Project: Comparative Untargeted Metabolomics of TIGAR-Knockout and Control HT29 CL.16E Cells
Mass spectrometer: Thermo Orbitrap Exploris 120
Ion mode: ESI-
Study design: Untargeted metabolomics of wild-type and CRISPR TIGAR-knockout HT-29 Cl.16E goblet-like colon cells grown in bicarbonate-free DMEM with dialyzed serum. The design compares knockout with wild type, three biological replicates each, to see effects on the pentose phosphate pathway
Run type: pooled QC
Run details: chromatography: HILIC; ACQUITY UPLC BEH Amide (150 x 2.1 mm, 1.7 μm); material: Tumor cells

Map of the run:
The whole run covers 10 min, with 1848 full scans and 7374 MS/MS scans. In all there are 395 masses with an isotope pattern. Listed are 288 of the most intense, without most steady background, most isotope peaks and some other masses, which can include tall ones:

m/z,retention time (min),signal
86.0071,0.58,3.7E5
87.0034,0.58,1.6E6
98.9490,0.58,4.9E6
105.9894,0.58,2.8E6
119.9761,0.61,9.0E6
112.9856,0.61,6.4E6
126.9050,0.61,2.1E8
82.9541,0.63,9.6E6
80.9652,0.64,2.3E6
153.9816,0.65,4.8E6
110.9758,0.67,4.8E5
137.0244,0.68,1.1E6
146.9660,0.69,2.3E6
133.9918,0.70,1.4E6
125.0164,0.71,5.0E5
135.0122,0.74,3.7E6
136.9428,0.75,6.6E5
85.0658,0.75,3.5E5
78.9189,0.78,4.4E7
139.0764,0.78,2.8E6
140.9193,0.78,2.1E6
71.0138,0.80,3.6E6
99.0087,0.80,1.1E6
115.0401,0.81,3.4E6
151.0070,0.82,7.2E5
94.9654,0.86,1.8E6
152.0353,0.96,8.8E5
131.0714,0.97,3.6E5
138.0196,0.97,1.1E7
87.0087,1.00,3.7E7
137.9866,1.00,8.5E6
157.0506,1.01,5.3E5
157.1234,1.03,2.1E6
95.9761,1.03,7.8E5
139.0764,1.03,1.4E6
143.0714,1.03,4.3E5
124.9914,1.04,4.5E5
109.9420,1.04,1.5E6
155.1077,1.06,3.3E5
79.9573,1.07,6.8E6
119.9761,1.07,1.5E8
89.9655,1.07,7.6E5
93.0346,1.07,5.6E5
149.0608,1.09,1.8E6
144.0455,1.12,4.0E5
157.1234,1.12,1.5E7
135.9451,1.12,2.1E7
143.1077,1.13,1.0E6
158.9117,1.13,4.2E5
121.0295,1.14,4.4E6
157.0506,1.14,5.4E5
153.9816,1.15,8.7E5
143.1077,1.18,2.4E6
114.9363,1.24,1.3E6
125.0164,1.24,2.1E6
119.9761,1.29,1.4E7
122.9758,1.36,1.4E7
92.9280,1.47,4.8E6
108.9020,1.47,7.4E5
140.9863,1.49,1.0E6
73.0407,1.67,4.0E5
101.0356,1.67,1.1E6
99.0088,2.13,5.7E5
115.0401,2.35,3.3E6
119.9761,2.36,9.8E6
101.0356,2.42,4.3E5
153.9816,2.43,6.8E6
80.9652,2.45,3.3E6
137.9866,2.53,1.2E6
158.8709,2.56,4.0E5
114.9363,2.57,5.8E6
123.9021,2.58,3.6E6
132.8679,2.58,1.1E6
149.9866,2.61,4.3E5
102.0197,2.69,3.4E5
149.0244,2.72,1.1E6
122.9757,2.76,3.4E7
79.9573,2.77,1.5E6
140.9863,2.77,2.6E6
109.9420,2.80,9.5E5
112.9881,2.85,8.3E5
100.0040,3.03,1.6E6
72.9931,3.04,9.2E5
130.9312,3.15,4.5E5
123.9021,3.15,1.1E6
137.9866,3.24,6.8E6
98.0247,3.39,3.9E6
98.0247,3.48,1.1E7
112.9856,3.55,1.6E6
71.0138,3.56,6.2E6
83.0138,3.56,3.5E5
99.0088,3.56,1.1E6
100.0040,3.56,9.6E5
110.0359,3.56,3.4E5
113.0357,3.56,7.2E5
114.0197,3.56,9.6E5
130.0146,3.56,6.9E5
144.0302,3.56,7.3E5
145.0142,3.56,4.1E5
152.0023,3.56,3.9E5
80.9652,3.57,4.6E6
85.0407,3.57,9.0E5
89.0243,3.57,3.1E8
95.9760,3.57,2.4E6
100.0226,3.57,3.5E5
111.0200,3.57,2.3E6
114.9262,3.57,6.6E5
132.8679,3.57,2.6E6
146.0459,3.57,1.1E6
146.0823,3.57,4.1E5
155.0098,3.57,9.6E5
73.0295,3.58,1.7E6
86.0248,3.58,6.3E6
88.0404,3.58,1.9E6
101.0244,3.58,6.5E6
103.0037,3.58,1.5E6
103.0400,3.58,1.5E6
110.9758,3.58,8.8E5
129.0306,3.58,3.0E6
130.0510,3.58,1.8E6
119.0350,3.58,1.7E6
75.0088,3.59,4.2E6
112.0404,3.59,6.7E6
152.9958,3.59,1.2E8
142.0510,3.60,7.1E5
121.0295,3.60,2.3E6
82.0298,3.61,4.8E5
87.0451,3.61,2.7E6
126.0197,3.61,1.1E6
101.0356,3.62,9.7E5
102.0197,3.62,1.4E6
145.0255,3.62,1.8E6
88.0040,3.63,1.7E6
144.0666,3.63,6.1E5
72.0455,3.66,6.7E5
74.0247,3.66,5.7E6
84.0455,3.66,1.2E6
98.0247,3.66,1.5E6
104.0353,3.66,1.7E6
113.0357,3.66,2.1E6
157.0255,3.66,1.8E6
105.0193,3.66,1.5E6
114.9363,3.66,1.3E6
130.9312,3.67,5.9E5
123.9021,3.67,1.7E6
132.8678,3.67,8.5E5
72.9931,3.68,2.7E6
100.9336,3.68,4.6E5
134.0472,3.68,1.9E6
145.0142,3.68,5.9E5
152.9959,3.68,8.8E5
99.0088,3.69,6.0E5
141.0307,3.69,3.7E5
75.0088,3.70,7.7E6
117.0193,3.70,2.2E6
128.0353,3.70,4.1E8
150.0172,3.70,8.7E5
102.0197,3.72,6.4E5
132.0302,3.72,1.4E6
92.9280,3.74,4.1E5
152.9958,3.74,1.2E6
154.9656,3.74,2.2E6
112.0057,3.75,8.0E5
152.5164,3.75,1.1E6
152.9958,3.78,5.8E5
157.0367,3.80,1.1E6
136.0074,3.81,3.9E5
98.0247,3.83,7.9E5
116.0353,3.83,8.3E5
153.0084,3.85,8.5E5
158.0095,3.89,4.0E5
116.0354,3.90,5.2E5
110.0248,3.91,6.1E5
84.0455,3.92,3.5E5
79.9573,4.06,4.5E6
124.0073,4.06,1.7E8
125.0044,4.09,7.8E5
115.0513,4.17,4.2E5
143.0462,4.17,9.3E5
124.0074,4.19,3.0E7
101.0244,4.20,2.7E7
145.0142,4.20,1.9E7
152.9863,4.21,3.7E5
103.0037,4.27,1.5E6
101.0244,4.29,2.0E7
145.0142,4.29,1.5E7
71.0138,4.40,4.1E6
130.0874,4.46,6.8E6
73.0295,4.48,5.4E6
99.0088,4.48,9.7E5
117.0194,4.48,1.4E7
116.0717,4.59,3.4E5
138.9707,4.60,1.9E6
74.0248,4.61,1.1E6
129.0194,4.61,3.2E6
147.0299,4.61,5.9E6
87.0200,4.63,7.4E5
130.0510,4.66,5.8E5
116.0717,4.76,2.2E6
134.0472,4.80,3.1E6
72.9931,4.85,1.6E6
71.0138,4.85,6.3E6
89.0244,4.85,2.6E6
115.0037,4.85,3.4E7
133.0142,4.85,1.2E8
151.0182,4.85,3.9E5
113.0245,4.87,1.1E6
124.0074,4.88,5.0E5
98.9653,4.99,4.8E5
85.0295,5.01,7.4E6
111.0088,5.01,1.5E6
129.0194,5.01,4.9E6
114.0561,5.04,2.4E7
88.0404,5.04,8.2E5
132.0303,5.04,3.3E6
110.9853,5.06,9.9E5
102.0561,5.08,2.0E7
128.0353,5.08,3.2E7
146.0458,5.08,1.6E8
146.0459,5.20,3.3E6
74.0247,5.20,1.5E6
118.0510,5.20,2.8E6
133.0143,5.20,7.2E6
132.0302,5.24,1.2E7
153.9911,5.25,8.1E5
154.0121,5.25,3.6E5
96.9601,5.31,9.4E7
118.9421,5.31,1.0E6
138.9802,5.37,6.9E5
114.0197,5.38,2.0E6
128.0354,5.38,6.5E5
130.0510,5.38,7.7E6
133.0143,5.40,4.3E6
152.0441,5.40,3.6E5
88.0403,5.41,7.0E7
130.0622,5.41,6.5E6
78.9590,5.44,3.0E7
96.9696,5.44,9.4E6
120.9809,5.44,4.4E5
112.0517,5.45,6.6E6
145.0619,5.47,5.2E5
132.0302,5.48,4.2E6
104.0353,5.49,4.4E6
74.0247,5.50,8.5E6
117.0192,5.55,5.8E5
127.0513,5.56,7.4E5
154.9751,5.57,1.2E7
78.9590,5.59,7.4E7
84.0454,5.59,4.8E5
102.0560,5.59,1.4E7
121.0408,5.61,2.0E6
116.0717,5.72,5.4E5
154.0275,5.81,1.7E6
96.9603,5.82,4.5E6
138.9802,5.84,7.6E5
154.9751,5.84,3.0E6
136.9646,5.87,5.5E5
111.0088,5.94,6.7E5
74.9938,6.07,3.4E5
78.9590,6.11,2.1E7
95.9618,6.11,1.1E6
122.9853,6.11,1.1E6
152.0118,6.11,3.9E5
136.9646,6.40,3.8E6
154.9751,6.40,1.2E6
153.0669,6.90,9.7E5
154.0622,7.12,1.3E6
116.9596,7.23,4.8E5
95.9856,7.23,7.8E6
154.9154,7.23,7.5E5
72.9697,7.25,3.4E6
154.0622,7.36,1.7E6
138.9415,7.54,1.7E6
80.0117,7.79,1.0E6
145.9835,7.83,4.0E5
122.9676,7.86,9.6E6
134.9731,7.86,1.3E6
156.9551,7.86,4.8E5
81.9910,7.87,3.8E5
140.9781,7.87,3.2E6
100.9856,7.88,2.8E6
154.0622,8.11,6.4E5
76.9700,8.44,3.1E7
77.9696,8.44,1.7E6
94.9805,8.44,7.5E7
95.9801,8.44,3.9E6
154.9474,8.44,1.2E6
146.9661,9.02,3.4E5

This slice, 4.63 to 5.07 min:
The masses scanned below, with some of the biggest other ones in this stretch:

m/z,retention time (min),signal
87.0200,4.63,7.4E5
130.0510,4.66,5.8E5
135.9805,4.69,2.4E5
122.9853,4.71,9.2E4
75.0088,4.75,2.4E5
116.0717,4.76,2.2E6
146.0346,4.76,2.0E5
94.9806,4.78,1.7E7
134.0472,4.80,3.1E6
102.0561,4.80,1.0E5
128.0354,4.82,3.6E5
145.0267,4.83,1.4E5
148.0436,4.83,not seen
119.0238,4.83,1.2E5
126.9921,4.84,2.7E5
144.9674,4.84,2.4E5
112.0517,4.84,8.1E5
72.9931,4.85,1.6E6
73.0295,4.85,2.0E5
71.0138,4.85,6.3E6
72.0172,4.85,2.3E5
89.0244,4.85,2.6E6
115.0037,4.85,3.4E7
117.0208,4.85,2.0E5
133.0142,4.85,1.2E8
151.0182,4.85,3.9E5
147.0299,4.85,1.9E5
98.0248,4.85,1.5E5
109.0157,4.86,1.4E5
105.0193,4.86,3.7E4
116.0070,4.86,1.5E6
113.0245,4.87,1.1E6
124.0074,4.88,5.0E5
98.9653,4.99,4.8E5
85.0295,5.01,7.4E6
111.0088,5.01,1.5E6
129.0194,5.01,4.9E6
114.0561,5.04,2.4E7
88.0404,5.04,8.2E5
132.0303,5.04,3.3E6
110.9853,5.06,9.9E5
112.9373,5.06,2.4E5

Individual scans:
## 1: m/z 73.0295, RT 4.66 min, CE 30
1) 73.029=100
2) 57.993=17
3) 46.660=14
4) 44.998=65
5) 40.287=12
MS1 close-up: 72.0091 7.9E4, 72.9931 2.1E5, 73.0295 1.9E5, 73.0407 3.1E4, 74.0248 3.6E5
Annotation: Losses from the precursor: C2H4 to 44.998. Ion formula C3H5O2-; adduct and structure open. A better scan would help confirm this. The spectrum may be mixed.
Candidates for C3H6O2 [M-H]-, with the chance of each: propionate, CCC(=O)O (0.22); something else (0.78)

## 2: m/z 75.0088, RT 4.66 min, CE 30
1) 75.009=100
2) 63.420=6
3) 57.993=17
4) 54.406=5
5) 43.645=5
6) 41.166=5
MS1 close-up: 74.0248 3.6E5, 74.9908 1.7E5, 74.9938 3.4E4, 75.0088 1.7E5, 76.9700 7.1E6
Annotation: Best ion formula, uncertain: C2H3O3-. Another ion of the same compound would help confirm this. The spectrum may be mixed.

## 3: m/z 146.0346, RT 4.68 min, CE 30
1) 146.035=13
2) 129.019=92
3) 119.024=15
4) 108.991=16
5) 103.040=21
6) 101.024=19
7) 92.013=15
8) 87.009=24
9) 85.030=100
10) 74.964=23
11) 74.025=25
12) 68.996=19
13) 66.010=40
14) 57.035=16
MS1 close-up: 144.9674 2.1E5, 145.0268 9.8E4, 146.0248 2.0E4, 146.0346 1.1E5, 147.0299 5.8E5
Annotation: Losses from the precursor: HCN to 119.024. Low-mass fragments fit 101.024 C4H5O3-, 87.009 C3H3O3-, 85.030 C4H5O2-, 74.025 C2H4NO2-. No confident formula. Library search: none.

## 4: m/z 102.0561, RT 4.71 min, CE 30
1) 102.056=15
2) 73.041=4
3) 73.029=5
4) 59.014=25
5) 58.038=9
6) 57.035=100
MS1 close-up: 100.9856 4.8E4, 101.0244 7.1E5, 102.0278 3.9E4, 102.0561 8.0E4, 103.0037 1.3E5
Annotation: Assigned ions: 73.029 C3H5O2-, 59.014 C2H3O2-, 57.035 C3H5O-. C4H8NO2-; most likely C4H9NO2 as [M-H]-. No structure assigned.
Candidates for C4H9NO2 [M-H]-, with the chance of each: gamma-Aminobutyric acid, NCCCC(=O)O (0.30); 2-hydroxybutanamide, CCC(O)C(N)=O (0.06); something else (0.64)

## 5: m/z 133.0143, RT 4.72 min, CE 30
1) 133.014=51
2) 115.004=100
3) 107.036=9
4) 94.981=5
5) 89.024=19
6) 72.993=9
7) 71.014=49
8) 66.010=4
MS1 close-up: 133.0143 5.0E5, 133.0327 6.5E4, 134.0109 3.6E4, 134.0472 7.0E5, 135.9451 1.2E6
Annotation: Peaks explained: 115.004 C4H3O4-, 89.024 C3H5O3-, 72.993 C2HO3-, 71.014 C3H3O2-. Ion formula C4H5O5-; adduct and structure open.

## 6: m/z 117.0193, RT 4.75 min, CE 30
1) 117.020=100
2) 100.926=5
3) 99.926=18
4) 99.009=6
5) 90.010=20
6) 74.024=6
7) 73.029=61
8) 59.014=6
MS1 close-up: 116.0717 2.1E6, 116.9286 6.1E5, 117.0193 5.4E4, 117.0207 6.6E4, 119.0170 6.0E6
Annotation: Fragment formulas: 73.029 C3H5O2-, 59.014 C2H3O2-. Ion formula C4H5O4-; adduct and structure open.

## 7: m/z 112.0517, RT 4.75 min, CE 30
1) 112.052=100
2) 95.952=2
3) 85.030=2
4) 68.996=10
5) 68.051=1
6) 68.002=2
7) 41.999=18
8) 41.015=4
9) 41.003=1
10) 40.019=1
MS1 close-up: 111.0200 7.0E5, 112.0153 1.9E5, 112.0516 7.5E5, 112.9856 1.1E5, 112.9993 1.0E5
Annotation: C4H6N3O-; most likely C4H7N3O as [M-H]-. No structure assigned.
Candidates for C4H7N3O [M-H]-, with the chance of each: Creatinine, CN1CC(=O)NC1=N (0.10); something else (0.90)

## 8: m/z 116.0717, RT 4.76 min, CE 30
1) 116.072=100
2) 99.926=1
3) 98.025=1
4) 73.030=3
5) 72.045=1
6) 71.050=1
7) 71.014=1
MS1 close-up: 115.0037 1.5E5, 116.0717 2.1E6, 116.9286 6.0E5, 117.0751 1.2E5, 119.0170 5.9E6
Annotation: Fragment formulas: 73.030 C3H5O2-, 72.045 C3H6NO-, 71.014 C3H3O2-. C5H10NO2-; most likely C5H11NO2 as [M-H]-. No structure assigned.

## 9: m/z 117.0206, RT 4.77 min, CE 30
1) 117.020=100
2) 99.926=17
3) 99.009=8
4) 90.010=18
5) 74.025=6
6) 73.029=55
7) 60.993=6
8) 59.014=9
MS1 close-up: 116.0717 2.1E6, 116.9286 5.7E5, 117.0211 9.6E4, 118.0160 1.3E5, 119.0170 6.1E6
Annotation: Losses from the precursor: HCN to 90.010. Low-mass fragments fit 73.029 C3H5O2-, 59.014 C2H3O2-. No confident formula. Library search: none. The spectrum may be mixed.

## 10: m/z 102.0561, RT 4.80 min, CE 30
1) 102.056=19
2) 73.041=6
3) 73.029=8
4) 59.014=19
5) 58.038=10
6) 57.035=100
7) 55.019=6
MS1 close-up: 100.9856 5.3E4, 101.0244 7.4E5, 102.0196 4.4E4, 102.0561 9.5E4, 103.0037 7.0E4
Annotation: Assigned product ions: 73.029 C3H5O2-, 59.014 C2H3O2-, 57.035 C3H5O-, 55.019 C3H3O-. C4H8NO2-; most likely C4H9NO2 as [M-H]-. No structure assigned.
Candidates for C4H9NO2 [M-H]-, with the chance of each: gamma-Aminobutyric acid, NCCCC(=O)O (0.30); 2-hydroxybutanamide, CCC(O)C(N)=O (0.06); something else (0.64)

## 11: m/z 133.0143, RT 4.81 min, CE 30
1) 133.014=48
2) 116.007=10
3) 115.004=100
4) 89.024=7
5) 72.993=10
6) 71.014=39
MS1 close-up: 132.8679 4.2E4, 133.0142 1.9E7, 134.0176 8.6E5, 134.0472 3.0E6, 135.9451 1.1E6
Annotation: The precursor loses H2O (water) to 115.004. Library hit: Malic acid; C4H6O5; [M-H]-; OC(CC(=O)O)C(=O)O.

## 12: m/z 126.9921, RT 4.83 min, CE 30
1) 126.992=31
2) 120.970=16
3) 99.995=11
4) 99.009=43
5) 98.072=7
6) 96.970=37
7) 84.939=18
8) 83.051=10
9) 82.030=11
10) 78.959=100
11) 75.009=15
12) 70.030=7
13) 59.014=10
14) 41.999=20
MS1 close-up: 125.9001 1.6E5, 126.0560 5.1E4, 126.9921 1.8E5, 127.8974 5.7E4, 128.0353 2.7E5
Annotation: No confident formula. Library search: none.

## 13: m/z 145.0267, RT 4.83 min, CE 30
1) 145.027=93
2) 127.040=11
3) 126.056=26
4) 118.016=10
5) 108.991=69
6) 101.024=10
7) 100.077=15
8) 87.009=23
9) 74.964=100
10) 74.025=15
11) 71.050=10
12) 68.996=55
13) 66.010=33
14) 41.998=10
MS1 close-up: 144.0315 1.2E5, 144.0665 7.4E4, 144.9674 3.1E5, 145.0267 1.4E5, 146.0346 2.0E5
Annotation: Low-mass fragments fit 101.024 C4H5O3-, 87.009 C3H3O3-, 74.025 C2H4NO2-. No confident formula. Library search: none. The spectrum may be mixed.

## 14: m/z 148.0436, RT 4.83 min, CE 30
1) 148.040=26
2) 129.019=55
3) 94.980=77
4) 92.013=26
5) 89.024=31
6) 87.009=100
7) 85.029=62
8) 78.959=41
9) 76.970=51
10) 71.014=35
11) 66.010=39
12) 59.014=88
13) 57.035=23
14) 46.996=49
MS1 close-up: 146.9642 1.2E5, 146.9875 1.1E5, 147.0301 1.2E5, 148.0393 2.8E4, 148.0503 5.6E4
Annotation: C5H10NO2S-; most likely C5H11NO2S as [M-H]-. No structure assigned.

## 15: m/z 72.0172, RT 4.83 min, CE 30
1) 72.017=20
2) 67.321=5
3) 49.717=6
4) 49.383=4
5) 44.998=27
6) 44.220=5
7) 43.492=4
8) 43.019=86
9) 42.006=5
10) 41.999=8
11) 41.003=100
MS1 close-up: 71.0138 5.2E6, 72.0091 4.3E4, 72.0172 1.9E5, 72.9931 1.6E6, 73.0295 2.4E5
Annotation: Tentatively Acrylic acid, C=CC(=O)O (C3H4O2, [M-H]-). What was isolated is the M+1 isotope of that ion.

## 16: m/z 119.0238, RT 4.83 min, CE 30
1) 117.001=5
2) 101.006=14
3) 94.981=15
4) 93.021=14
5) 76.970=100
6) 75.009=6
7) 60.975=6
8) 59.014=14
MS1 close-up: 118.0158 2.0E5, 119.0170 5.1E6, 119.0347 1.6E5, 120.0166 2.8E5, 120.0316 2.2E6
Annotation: Low-mass fragments fit 75.009 C2H3O3-, 59.014 C2H3O2-. No confident formula. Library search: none. The spectrum may be mixed.

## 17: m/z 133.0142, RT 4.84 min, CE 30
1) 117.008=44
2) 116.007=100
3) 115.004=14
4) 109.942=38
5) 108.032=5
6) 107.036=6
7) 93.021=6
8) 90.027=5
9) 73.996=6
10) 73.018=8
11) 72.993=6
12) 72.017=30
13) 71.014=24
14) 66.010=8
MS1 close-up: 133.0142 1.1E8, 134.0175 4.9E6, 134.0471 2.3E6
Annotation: Losses from the precursor: H2O to 115.004. Ion formula C4H5O5-; adduct and structure open. Some main peaks are unassigned, so the spectrum may be mixed.

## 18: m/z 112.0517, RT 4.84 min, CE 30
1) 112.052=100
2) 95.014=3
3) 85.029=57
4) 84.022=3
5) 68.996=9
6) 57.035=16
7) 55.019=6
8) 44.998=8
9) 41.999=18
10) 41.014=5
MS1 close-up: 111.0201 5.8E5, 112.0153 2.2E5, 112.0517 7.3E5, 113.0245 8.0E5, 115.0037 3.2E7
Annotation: Fragment formulas: 57.035 C3H5O-, 41.999 CNO-. C4H6N3O-; most likely C4H7N3O as [M-H]-. No structure assigned.

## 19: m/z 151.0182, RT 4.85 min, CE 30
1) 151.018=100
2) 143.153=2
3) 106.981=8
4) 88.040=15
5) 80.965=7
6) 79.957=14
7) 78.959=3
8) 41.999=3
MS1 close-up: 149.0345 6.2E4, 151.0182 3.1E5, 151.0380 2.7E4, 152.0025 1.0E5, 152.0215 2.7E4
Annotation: Assigned product ions: 106.981 C2H3O3S-, 88.040 C3H6NO2-. Best ion formula, uncertain: C3H7N2O3S-. Likely class: Organic sulfonic acids and derivatives.
Candidates for C3H8N2O3S [M-H]-, with the chance of each: NC=NCCS(=O)(=O)O (in silico) (0.15); something else (0.85)

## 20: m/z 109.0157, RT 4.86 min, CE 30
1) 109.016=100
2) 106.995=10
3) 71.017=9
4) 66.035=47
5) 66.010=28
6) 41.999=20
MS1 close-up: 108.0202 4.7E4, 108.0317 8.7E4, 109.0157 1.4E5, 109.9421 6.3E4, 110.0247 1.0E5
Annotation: Losses from the precursor: HNCO to 66.010. Ion formula C3HN4O-; adduct and structure open.

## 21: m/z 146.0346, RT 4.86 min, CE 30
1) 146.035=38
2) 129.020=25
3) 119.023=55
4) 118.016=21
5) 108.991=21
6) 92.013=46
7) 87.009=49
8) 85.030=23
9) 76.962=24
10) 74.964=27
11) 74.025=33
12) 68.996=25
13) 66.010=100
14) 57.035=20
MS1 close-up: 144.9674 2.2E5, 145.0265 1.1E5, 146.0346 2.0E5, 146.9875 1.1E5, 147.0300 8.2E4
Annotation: Losses from the precursor: HCN to 119.023. Low-mass fragments fit 87.009 C3H3O3-, 85.030 C4H5O2-, 74.025 C2H4NO2-. No confident formula. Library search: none.

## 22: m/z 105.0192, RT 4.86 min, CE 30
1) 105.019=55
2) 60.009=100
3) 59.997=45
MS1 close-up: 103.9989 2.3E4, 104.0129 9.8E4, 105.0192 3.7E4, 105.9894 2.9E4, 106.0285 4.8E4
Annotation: Ion formula C3H5O4-; adduct and structure open. Another ion of the same compound would help confirm this.

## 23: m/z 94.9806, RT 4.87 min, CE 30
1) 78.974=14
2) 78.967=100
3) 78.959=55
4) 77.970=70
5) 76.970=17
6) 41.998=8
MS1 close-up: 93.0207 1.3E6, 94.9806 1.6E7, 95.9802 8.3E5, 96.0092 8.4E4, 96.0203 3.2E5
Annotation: Reads as inorganic or metal-containing ion.

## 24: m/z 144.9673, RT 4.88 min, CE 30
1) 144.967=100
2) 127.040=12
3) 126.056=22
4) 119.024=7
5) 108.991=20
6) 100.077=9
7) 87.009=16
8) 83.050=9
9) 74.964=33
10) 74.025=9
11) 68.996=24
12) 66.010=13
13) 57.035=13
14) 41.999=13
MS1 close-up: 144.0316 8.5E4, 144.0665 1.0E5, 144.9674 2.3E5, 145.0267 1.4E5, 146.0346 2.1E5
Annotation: Losses from the precursor: HCl to 108.991. Ion formula C3HClF3O-; adduct and structure open. A better scan would help confirm this. The spectrum may be mixed.

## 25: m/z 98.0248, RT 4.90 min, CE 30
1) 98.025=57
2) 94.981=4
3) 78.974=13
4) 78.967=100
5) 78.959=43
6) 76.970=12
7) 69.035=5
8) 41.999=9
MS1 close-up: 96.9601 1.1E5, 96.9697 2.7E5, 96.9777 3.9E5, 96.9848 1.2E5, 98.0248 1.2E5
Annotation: Best ion formula, uncertain: C4H4NO2-.

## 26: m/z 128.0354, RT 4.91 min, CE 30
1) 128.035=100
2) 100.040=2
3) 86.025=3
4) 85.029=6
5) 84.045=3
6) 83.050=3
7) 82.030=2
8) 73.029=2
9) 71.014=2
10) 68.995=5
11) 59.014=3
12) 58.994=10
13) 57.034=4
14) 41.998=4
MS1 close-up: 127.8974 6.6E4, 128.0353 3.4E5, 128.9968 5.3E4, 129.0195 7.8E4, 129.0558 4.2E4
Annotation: Losses from the precursor: C2H2O to 86.025, HNCO to 85.029, CO2 to 84.045, CH2O2 to 82.030. Fragments: 86.025 C3H4NO2-, 85.029 C4H5O2-, 84.045 C4H6NO-, 59.014 C2H3O2-, 57.034 C3H5O-, 41.998 CNO-. Ion formula C5H6NO3-; adduct and structure open.

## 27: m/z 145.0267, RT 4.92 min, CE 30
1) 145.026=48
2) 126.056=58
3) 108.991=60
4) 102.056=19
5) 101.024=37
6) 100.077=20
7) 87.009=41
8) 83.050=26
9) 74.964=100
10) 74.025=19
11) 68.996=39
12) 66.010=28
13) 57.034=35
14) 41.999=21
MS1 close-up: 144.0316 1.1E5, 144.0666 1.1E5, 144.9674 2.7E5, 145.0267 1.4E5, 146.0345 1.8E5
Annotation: Best ion formula, uncertain: C5HN6-. This spectrum alone may not be enough to confirm it. Some main peaks are unassigned, so the spectrum may be mixed. The spectrum may be mixed.

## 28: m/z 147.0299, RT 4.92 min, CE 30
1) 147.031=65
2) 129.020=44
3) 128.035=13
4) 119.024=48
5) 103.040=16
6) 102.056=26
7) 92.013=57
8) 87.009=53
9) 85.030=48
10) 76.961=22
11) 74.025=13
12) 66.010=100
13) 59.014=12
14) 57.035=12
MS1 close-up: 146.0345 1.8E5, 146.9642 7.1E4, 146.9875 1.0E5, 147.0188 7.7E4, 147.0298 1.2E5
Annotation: Losses from the precursor: H2O to 129.020, C2H4O2 to 87.009. Ion formula C5H7O5-; adduct and structure open. Another ion of the same compound would help confirm this. The spectrum may be mixed.

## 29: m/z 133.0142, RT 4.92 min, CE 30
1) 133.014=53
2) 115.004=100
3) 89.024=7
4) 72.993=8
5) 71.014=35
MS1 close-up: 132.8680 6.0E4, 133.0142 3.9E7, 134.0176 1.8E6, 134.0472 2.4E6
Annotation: Assigned product ions: 115.004 C4H3O4-, 72.993 C2HO3-, 71.014 C3H3O2-. C4H6O5, seen as [M-H]-. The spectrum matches Malic acid, O=C(O)CC(O)C(=O)O (MSI level 2).

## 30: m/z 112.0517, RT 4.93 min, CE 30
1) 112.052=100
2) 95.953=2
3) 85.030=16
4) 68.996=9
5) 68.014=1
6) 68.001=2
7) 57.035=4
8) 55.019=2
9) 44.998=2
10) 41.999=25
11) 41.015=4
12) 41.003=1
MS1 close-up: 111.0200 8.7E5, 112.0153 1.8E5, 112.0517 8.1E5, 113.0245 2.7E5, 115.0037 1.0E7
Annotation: Assigned ions: 68.014 C3H2NO-, 57.035 C3H5O-, 55.019 C3H3O-, 41.999 CNO-. C4H6N3O-; most likely C4H7N3O as [M-H]-. No structure assigned.
Candidates for C4H7N3O [M-H]-, with the chance of each: Creatinine, CN1CC(=O)NC1=N (0.13); something else (0.87)

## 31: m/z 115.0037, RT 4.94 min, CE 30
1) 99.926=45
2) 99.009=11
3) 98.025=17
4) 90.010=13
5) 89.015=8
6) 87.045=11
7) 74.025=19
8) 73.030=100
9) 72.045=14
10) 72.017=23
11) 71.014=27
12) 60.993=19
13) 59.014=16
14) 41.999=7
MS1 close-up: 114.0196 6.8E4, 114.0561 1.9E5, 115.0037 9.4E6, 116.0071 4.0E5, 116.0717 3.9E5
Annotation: Appears at about the same time as scan 11, and together they fit one molecule, C4H6O5, as [M-H]- there and [M-H-H2O]- here. So this ion is probably C4H3O4-.

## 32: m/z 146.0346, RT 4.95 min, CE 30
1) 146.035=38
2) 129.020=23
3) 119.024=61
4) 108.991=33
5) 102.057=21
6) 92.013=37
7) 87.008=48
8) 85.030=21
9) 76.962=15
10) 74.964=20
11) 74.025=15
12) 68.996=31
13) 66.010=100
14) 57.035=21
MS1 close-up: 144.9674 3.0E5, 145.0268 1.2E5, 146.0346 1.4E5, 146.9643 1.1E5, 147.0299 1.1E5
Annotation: Losses from the precursor: HCN to 119.024. Low-mass fragments fit 87.008 C3H3O3-, 85.030 C4H5O2-, 74.025 C2H4NO2-. No confident formula. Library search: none.

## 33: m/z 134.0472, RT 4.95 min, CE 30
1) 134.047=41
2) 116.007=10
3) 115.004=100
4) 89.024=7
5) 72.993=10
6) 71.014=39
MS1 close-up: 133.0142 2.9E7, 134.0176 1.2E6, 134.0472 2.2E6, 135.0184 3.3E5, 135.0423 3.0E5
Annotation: Best ion formula, uncertain: C5H4N5-. This spectrum alone may not be enough to confirm it. Some main peaks are unassigned, so the spectrum may be mixed.

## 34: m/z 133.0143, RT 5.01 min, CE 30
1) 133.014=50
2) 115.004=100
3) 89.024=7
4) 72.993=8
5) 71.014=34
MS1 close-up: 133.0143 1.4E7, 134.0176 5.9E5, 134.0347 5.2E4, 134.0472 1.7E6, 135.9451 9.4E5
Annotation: The precursor loses H2O (water) to 115.004. Putatively Malic acid (C4H6O5, [M-H]-): O=C(O)C(O)CC(=O)O

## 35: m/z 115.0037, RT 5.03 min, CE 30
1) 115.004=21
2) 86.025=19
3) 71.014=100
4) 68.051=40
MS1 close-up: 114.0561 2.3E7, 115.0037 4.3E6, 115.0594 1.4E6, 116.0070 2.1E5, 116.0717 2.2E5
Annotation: This mass peaks at the same time as that of scan 11, and together they fit one molecule, C4H6O5, as [M-H]- there and [M-H-H2O]- here. So this ion is probably C4H3O4-.

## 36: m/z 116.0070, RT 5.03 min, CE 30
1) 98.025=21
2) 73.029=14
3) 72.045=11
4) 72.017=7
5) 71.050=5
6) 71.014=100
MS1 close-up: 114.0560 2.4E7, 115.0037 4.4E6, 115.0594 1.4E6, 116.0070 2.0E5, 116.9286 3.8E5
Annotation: C4H3O4-; most likely C4H4O4 as [M-H]-. No structure assigned. What was isolated is the M+1 isotope of that ion. The spectrum may be mixed.

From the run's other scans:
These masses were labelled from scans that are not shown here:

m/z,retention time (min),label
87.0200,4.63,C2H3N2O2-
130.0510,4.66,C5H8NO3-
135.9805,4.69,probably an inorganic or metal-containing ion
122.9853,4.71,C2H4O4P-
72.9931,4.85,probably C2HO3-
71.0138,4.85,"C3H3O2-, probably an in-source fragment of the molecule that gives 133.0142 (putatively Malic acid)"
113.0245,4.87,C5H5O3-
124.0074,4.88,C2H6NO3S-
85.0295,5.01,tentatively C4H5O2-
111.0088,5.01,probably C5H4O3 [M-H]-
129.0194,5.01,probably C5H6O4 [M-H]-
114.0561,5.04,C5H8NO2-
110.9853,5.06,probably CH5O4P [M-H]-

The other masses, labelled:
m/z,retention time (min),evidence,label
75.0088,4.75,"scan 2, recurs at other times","tentatively C2H3O3- (the spectrum may be mixed) (perhaps background, or a peak's tail)"
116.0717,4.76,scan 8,probably C5H11NO2 [M-H]-
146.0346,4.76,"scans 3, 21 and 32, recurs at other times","unassigned (perhaps background, or a peak's tail)"
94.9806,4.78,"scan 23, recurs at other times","probably an inorganic or metal-containing ion (perhaps background, or a peak's tail)"
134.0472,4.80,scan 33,tentatively C5H4N5- (the spectrum may be mixed)
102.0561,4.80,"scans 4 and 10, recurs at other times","probably C4H9NO2 [M-H]- (perhaps background, or a peak's tail)"
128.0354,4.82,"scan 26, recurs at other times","C5H6NO3- (perhaps background, or a peak's tail)"
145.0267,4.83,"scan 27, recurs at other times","tentatively C5HN6- (the spectrum may be mixed) (perhaps background, or a peak's tail)"
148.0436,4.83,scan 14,"probably C5H11NO2S [M-H]- (not in the survey scan, so doubtful)"
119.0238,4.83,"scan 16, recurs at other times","unassigned (perhaps background, or a peak's tail)"
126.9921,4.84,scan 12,unassigned
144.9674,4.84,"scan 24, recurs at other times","probably C3HClF3O- (the spectrum may be mixed) (perhaps background, or a peak's tail)"
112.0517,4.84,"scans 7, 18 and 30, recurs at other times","probably C4H7N3O [M-H]- (perhaps background, or a peak's tail)"
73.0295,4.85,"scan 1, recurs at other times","probably C3H5O2- (the spectrum may be mixed) (perhaps background, or a peak's tail)"
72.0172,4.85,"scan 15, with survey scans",probably an isotope peak of 71.0138
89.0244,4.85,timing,probably an in-source fragment of the molecule that gives 133.0142 (putatively Malic acid)
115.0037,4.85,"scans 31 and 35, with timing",probably [M-H-H2O]- of the molecule that gives 133.0142 (putatively Malic acid)
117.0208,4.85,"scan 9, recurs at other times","unassigned (perhaps background, or a peak's tail)"
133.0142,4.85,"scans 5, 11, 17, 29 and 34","putatively Malic acid, C4H6O5 [M-H]-"
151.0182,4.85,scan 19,tentatively C3H7N2O3S-
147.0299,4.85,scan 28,probably C5H7O5- (the spectrum may be mixed)
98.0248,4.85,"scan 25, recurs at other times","tentatively C4H4NO2- (perhaps background, or a peak's tail)"
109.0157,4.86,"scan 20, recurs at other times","probably C3HN4O- (perhaps background, or a peak's tail)"
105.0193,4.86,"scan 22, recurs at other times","probably C3H5O4- (perhaps background, or a peak's tail)"
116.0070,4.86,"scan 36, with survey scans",probably an isotope peak of 115.0037
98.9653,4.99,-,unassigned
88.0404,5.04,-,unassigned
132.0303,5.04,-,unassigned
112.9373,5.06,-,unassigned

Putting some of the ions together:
- At 4.85 min, 4 masses probably come from one molecule, putatively Malic acid (C4H6O5): 133.0142 [M-H]-, 115.0037 [M-H-H2O]-, 71.0138 fragment and 89.0244 fragment.